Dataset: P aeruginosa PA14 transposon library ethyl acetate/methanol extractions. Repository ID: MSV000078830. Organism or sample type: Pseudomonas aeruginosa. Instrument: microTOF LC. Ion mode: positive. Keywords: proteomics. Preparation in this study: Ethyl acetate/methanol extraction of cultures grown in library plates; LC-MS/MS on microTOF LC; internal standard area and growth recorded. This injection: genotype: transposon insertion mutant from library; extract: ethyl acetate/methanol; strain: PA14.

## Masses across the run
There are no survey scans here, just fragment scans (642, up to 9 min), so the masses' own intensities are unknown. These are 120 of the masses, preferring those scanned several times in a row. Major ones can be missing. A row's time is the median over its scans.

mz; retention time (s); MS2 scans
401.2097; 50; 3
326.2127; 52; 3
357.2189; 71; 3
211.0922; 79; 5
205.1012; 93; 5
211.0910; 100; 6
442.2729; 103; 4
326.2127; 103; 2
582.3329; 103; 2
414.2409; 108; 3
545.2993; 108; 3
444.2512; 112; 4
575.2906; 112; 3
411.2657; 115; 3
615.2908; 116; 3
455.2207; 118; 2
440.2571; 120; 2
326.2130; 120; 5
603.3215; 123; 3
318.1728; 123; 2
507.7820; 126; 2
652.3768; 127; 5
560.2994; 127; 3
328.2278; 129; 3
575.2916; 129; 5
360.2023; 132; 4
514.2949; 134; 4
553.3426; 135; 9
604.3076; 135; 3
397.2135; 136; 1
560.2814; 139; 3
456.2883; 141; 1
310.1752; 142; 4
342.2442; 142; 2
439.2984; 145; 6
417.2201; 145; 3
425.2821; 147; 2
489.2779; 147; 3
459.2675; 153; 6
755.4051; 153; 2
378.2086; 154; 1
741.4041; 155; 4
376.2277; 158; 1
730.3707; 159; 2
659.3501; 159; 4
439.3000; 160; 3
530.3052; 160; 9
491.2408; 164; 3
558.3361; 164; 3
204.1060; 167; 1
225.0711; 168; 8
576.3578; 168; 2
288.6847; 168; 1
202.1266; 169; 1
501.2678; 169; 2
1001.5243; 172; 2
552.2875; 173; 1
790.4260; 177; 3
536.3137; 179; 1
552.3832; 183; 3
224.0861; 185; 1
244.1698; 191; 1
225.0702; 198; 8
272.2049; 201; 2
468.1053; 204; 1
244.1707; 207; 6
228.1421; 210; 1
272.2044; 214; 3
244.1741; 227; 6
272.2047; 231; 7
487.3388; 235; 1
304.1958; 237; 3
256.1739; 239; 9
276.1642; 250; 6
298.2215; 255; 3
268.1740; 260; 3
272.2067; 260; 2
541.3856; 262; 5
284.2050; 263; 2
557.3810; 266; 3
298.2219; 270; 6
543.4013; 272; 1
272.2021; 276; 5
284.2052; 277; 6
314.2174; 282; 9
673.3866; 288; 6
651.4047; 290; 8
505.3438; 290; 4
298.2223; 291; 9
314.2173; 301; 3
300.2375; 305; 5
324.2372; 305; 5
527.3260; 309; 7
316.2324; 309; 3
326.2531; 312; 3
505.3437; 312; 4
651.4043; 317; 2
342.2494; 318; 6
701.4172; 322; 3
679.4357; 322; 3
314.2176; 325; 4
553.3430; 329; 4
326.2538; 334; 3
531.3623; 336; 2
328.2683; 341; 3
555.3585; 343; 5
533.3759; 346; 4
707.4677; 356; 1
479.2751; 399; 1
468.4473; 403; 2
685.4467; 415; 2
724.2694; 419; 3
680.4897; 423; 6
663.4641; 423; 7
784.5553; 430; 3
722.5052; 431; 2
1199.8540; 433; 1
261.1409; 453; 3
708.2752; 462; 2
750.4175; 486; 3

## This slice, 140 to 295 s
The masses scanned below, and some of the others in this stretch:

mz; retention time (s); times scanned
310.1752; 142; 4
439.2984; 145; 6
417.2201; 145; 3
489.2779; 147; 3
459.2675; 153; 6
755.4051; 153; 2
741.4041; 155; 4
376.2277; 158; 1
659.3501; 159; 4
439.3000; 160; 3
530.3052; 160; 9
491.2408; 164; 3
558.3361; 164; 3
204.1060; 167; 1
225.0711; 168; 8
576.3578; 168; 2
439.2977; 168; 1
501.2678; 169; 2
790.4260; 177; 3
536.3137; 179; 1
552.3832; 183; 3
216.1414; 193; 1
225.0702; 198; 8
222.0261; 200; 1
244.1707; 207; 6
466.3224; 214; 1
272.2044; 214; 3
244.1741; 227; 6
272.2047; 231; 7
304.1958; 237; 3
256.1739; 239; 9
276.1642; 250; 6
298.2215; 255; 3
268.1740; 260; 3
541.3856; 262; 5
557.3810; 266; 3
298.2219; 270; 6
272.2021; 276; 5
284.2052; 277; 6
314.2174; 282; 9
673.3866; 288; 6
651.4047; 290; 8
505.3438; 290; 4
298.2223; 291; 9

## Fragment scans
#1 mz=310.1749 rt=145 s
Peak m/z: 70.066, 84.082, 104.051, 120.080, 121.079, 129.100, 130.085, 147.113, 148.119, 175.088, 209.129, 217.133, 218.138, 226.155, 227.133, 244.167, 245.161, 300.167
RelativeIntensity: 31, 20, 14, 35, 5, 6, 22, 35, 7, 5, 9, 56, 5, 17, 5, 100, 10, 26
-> Ion formula probably C19H21FN3+. A better scan would help confirm this. Some main peaks are unassigned, so the spectrum may be mixed.

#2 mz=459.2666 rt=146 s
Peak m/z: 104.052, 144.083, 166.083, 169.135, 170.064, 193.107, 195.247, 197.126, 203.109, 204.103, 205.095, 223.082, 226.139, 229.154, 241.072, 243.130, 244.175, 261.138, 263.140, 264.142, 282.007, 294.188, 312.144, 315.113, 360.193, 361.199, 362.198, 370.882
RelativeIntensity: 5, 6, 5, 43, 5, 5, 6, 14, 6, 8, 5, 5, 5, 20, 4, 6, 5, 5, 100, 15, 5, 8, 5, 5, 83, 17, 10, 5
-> Ion C24H35N4O5+, likely [M+H]+ of C24H34N4O5; structure open. A better scan would help confirm this. Estimated probability 0.72.
Structure candidates for C24H34N4O5 [M+H]+, most likely first: 0.08 CC(C)C(N)C(=O)N1CCCC1C(=O)N1CCCC1C(=O)NC(Cc1ccccc1)C(=O)O (in silico); 0.03 CC(C)C(NC(=O)C1CCCN1)C(=O)N1CCCC1C(=O)NC(Cc1ccccc1)C(=O)O (in silico); 0.89 none of these
Fragment ions: 166.083 C4H12N3O4+; 169.135 C9H17N2O+; 204.103 C12H14NO2+; 223.082 C9H11N4O3+; 226.139 C7H20N3O5+; 229.154 C11H21N2O3+; 241.072 C12H9N4O2+; 360.193 C19H26N3O4+ (C5H9NO lost)

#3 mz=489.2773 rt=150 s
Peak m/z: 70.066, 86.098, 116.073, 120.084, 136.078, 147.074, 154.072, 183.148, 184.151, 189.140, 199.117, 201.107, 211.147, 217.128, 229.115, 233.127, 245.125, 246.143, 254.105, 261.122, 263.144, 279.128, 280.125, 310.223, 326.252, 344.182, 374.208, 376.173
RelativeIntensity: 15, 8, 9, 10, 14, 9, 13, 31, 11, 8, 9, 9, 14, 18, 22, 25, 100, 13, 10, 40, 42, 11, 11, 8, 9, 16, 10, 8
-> Ion formula probably C25H37N4O6+. A better scan would help confirm this. Estimated probability 0.72.
Structure candidates for C25H36N4O6 [M+H]+, most likely first: 0.21 CC(C)CC(N)C(=O)N1CCCC1C(=O)NC(Cc1ccc(O)cc1)C(=O)N1CCCC1C(=O)O; 0.03 CCC(C)C(N)C(=O)N1CCCC1C(=O)NC(Cc1ccc(O)cc1)C(=O)N1CCCC1C(=O)O (in silico); 0.76 none of these
Fragment ions: 70.066 C4H8N+; 86.098 C5H12N+; 154.072 C4H12NO5+; 183.148 C10H19N2O+; 189.140 C12H17N2+; 199.117 C8H15N4O2+; 211.147 C16H19+; 217.128 C8H17N4O3+; 229.115 C5H17N4O6+; 245.125 C9H17N4O4+; 246.143 C10H20N3O4+; 263.144 C19H19O+; 279.128 C9H19N4O6+; 374.208 C20H28N3O4+ (C5H9NO2 lost); 376.173 C20H26NO6+ (C5H11N3 lost)

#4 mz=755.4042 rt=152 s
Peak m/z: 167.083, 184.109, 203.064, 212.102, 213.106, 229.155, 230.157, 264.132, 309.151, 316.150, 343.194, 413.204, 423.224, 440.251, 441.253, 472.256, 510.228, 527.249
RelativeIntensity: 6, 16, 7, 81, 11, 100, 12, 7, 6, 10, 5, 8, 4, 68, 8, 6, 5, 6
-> Ion C33H55N8O12+, likely [M+H]+ of C33H54N8O12; structure open. Estimated probability 0.89.
Fragment ions: 167.083 C8H11N2O2+; 212.102 C9H14N3O3+

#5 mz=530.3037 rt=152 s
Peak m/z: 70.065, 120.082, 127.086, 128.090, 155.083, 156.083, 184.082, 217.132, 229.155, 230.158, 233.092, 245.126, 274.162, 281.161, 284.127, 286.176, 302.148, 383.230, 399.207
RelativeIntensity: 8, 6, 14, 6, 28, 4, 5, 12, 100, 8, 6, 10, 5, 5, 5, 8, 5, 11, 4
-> Tentatively CCC(C)C(NC(=O)C1CCCN1C(=O)CNC(=O)C1CCCN1C(=O)C(N)Cc1ccccc1)C(=O)O or a related isomer (C27H39N5O6, [M+H]+). Estimated probability 0.52. Class: Polypeptides.
Structure candidates for C27H39N5O6 [M+H]+, most likely first: 0.36 CCC(C)C(NC(=O)C1CCCN1C(=O)CNC(=O)C1CCCN1C(=O)C(N)Cc1ccccc1)C(=O)O; 0.08 CC(C)CC(NC(=O)C1CCCN1C(=O)CNC(=O)C1CCCN1C(=O)C(N)Cc1ccccc1)C(=O)O (in silico); 0.04 CCC(C)C(NC(=O)C1CCCN1C(=O)C(Cc1ccccc1)NC(=O)C1CCCN1C(=O)CN)C(=O)O; 0.52 none of these
Fragment ions: 70.065 C4H8N+; 120.082 C8H10N+; 127.086 C6H11N2O+; 155.083 C7H11N2O2+; 217.132 C13H17N2O+; 229.155 C11H21N2O3+; 233.092 C12H13N2O3+; 281.161 C13H21N4O3+; 286.176 C13H24N3O4+

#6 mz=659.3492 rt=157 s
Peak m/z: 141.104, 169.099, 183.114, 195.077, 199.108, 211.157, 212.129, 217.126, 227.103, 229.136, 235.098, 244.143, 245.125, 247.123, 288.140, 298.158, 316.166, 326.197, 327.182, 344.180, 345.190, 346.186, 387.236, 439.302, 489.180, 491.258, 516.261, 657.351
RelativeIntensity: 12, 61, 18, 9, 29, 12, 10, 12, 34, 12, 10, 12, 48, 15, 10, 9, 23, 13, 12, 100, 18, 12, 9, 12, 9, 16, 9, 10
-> Ion formula probably C32H47N6O9+. A better scan would help confirm this. Estimated probability 0.71.
Structure candidates for C32H46N6O9 [M+H]+, most likely first: 0.15 CC(N)C(=O)N1CCCC1C(=O)NC(Cc1ccccc1)C(=O)N1CCCC1C(=O)NC(CCC(=O)O)C(=O)NC(C(=O)O)C(C)C (in silico); 0.85 none of these
Fragment ions: 141.104 C7H13N2O+; 169.099 C13H13+; 183.114 C9H15N2O2+; 195.077 C9H11N2O3+; 199.108 C9H15N2O3+; 212.129 C11H18NO3+; 244.143 C14H18N3O+; 245.125 C9H17N4O4+; 247.123 C17H15N2+; 316.166 C17H22N3O3+

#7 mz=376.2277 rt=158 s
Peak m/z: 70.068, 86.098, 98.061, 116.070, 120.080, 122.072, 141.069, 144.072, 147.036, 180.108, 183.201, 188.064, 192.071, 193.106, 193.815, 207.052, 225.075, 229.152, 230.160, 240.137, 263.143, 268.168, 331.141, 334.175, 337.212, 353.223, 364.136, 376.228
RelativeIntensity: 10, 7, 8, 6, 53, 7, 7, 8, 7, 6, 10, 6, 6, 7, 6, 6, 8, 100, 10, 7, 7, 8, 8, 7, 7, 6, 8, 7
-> Ion formula probably C20H30N3O4+. A better scan would help confirm this. Estimated probability 0.68.
Structure candidates for C20H29N3O4 [M+H]+, most likely first: 0.25 Phe-Pro-Ile, CCC(C)C(NC(=O)C1CCCN1C(=O)C(N)Cc1ccccc1)C(=O)O; 0.06 CC(C)C(NC(=O)C1CCN(C(=O)C(N)Cc2ccccc2)CC1)C(=O)O; 0.69 none of these
Fragment ions: 86.098 C5H12N+; 98.061 C5H8NO+; 116.070 C5H10NO2+; 120.080 C8H10N+; 122.072 C6H8N3+; 141.069 C11H9+; 229.152 C11H21N2O3+ (C9H9NO lost); 240.137 C16H18NO+ (C4H12N2O3 lost); 263.143 C19H19O+; 334.175 C17H24N3O4+ (C3H6 lost); 337.212 C18H29N2O4+ (C2HN lost)

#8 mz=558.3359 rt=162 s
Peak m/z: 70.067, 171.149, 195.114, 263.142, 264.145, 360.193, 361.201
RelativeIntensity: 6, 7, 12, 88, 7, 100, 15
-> Likely CC(C)C(N)C(=O)NC(C(=O)N1CCCC1C(=O)N1CCCC1C(=O)NC(Cc1ccccc1)C(=O)O)C(C)C or a close isomer (C29H43N5O6, [M+H]+). Estimated probability 0.77.
Fragment ions: 171.149 C9H19N2O+; 195.114 C10H15N2O2+; 360.193 C19H26N3O4+ (C10H18N2O2 lost); 361.201 C21H29O5+ (C8H15N5O lost)

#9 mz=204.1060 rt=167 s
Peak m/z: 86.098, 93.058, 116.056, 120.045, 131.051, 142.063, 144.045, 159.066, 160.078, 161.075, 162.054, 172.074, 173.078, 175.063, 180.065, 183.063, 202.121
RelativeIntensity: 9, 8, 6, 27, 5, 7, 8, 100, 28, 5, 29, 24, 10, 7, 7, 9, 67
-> Likely calcium adduct ion: CaC9H19NNa+. A better scan would help confirm this. Estimated probability 0.65.

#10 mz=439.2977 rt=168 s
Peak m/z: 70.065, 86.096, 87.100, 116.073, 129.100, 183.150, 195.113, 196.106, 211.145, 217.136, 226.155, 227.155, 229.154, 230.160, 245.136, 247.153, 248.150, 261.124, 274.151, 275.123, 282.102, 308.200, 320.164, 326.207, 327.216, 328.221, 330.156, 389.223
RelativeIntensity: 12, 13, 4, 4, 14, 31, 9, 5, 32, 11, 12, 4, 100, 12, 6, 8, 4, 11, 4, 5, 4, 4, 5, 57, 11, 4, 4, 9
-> Ion C22H39N4O5+, likely [M+H]+ of C22H38N4O5; structure open. A better scan would help confirm this. Estimated probability 0.80.
Fragment ions: 70.065 C4H8N+; 86.096 C5H12N+; 183.150 C10H19N2O+; 195.113 C10H15N2O2+; 211.145 C11H19N2O2+; 226.155 C11H20N3O2+; 229.154 C11H21N2O3+; 245.136 C12H21O5+ (C10H18N4 lost); 248.150 C11H22NO5+ (C11H17N3 lost); 326.207 C16H28N3O4+ (C6H11NO lost)

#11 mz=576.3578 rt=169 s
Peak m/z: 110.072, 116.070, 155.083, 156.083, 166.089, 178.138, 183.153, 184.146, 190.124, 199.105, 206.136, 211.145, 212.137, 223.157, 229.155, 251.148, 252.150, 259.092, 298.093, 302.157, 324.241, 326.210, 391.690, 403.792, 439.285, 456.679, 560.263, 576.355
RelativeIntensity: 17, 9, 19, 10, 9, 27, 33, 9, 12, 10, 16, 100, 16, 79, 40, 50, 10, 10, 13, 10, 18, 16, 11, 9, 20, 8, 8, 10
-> Ion C28H46N7O6+, likely [M+H]+ of C28H45N7O6; structure open. Estimated probability 0.93. Class: Polypeptides. A better scan would help confirm this.
Fragment ions: 110.072 C5H8N3+; 116.070 C5H10NO2+; 155.083 C7H11N2O2+; 190.124 C12H16NO+; 199.105 C4H15N4O5+; 211.145 C11H19N2O2+; 229.155 C11H21N2O3+; 298.093 C14H12N5O3+; 576.355 C28H46N7O6+ precursor

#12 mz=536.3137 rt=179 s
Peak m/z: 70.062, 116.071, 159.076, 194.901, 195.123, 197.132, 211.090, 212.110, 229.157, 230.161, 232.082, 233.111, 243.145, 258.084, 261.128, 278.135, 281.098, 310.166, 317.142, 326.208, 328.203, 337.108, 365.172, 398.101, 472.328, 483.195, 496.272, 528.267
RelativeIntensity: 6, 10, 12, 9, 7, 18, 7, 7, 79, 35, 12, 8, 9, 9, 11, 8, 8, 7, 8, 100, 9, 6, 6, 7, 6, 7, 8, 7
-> Ion formula probably C26H42N5O7+. A better scan would help confirm this. Estimated probability 0.55.
Fragment ions: 116.071 C5H10NO2+; 159.076 C6H11N2O3+; 197.132 C15H17+; 233.111 C9H17N2O5+; 243.145 C10H19N4O3+; 258.084 C8H12N5O5+; 261.128 C19H17O+; 278.135 C10H20N3O6+; 281.098 C21H13O+; 310.166 C16H24NO5+; 317.142 C12H21N4O6+; 496.272 C23H38N5O7+ (C3H4 lost)

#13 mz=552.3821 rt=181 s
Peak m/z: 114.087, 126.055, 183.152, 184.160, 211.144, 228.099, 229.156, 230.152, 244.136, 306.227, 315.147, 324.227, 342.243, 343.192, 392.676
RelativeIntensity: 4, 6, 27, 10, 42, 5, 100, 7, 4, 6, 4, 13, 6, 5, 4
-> Ion C28H50N5O6+, likely [M+H]+ of C28H49N5O6; structure open. Estimated probability 0.88. Class: Carboxylic acids and derivatives.
Structure candidates for C28H49N5O6 [M+H]+, most likely first: 0.16 CCC(C)C(N)C(=O)N1CCCC1C(=O)NC(C(=O)N1CCCC1C(=O)NC(C(=O)O)C(C)CC)C(C)CC (in silico); 0.05 CC(C)CC(N)C(=O)N1CCCC1C(=O)NC(CC(C)C)C(=O)N1CCCC1C(=O)NC(CC(C)C)C(=O)O; 0.79 none of these
Fragment ions: 126.055 C6H8NO2+; 211.144 C11H19N2O2+; 228.099 C9H14N3O4+; 244.136 C15H18NO2+; 342.243 C22H32NO2+

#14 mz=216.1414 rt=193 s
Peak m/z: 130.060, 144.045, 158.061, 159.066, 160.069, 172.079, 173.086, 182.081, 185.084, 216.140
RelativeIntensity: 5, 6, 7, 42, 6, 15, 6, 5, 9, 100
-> Tentatively Pseudane V, CCCCCc1cc(=O)c2ccccc2[nH]1 (C14H17NO, [M+H]+).

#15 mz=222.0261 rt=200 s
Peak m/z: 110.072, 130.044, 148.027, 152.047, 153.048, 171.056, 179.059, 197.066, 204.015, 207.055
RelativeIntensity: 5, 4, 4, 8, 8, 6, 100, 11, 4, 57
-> Likely calcium adduct ion: CaC9H12NOS+. Estimated probability 0.74.

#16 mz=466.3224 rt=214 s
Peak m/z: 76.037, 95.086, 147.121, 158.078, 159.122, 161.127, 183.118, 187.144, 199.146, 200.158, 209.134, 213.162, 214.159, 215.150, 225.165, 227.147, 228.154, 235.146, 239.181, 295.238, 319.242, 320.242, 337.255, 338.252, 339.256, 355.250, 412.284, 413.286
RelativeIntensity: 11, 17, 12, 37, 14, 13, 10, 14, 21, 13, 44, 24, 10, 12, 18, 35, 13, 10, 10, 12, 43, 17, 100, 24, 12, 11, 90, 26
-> Ion formula probably C26H44NO6+. Estimated probability 0.74.
Fragment ions: 95.086 C7H11+; 183.118 C14H15+; 199.146 C15H19+; 209.134 C16H17+; 213.162 C16H21+; 214.159 C15H20N+; 225.165 C17H21+; 235.146 C18H19+; 239.181 C18H23+; 319.242 C24H31+; 320.242 C16H34NO5+ (C10H10O lost); 338.252 C16H36NO6+ (C10H8 lost); 412.284 C26H38NO3+ (3 H2O lost)

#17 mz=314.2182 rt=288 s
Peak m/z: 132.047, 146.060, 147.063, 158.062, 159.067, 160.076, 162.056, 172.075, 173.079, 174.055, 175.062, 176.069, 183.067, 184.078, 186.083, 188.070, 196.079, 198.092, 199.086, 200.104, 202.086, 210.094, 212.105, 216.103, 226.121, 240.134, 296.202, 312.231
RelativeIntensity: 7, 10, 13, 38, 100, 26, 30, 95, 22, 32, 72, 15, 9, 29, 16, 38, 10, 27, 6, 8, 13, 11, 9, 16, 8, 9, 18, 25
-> Likely calcium adduct ion: CaC17H33NNa+. Estimated probability 0.66.

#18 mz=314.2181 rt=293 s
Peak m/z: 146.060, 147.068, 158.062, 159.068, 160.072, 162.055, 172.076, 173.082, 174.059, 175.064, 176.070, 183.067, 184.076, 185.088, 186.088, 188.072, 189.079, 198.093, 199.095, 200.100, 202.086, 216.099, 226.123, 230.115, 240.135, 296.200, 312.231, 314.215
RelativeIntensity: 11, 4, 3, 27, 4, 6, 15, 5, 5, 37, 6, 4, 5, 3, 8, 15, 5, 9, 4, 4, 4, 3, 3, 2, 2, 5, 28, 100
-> Likely magnesium adduct ion: MgC16H31N2ONa+. Estimated probability 0.61.

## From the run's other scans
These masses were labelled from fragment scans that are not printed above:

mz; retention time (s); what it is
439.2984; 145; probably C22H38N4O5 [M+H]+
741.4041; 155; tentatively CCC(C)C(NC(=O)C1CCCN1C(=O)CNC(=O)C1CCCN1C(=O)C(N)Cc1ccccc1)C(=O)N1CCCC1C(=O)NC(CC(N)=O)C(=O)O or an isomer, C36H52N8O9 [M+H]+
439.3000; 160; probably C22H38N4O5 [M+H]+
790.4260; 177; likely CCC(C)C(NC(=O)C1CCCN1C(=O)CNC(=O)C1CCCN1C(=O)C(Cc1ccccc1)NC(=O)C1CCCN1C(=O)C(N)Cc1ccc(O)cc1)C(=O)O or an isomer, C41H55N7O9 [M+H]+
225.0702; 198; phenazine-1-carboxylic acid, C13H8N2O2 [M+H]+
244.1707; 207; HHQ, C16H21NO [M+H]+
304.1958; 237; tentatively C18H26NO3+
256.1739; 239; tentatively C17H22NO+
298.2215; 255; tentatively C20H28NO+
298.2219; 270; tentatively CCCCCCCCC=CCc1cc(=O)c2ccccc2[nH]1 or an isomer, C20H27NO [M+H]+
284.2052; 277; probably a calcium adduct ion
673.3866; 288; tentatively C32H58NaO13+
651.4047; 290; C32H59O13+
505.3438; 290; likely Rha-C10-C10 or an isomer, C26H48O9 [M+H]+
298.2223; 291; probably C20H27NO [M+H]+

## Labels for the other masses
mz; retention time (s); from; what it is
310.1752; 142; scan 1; tentatively C19H21FN3+ (the spectrum may be mixed)
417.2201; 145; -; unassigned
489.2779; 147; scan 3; tentatively C25H37N4O6+
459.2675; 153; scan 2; probably C24H34N4O5 [M+H]+
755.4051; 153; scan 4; probably C33H54N8O12 [M+H]+
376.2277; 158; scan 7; tentatively C20H30N3O4+
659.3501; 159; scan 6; tentatively C32H47N6O9+
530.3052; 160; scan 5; tentatively CCC(C)C(NC(=O)C1CCCN1C(=O)CNC(=O)C1CCCN1C(=O)C(N)Cc1ccccc1)C(=O)O or an isomer, C27H39N5O6 [M+H]+
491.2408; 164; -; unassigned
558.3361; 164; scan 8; likely CC(C)C(N)C(=O)NC(C(=O)N1CCCC1C(=O)N1CCCC1C(=O)NC(Cc1ccccc1)C(=O)O)C(C)C or an isomer, C29H43N5O6 [M+H]+
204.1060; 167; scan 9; probably a calcium adduct ion
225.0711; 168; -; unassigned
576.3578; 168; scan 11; probably C28H45N7O6 [M+H]+
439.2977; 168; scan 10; probably C22H38N4O5 [M+H]+
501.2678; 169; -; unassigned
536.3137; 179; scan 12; tentatively C26H42N5O7+
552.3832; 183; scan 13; probably C28H49N5O6 [M+H]+
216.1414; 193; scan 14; tentatively Pseudane V, C14H17NO [M+H]+
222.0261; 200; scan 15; probably a calcium adduct ion
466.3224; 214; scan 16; tentatively C26H44NO6+
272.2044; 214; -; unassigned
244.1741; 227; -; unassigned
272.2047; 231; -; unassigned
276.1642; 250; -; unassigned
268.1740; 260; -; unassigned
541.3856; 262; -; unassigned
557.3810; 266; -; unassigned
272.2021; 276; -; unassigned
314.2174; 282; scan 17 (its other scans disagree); probably a calcium adduct ion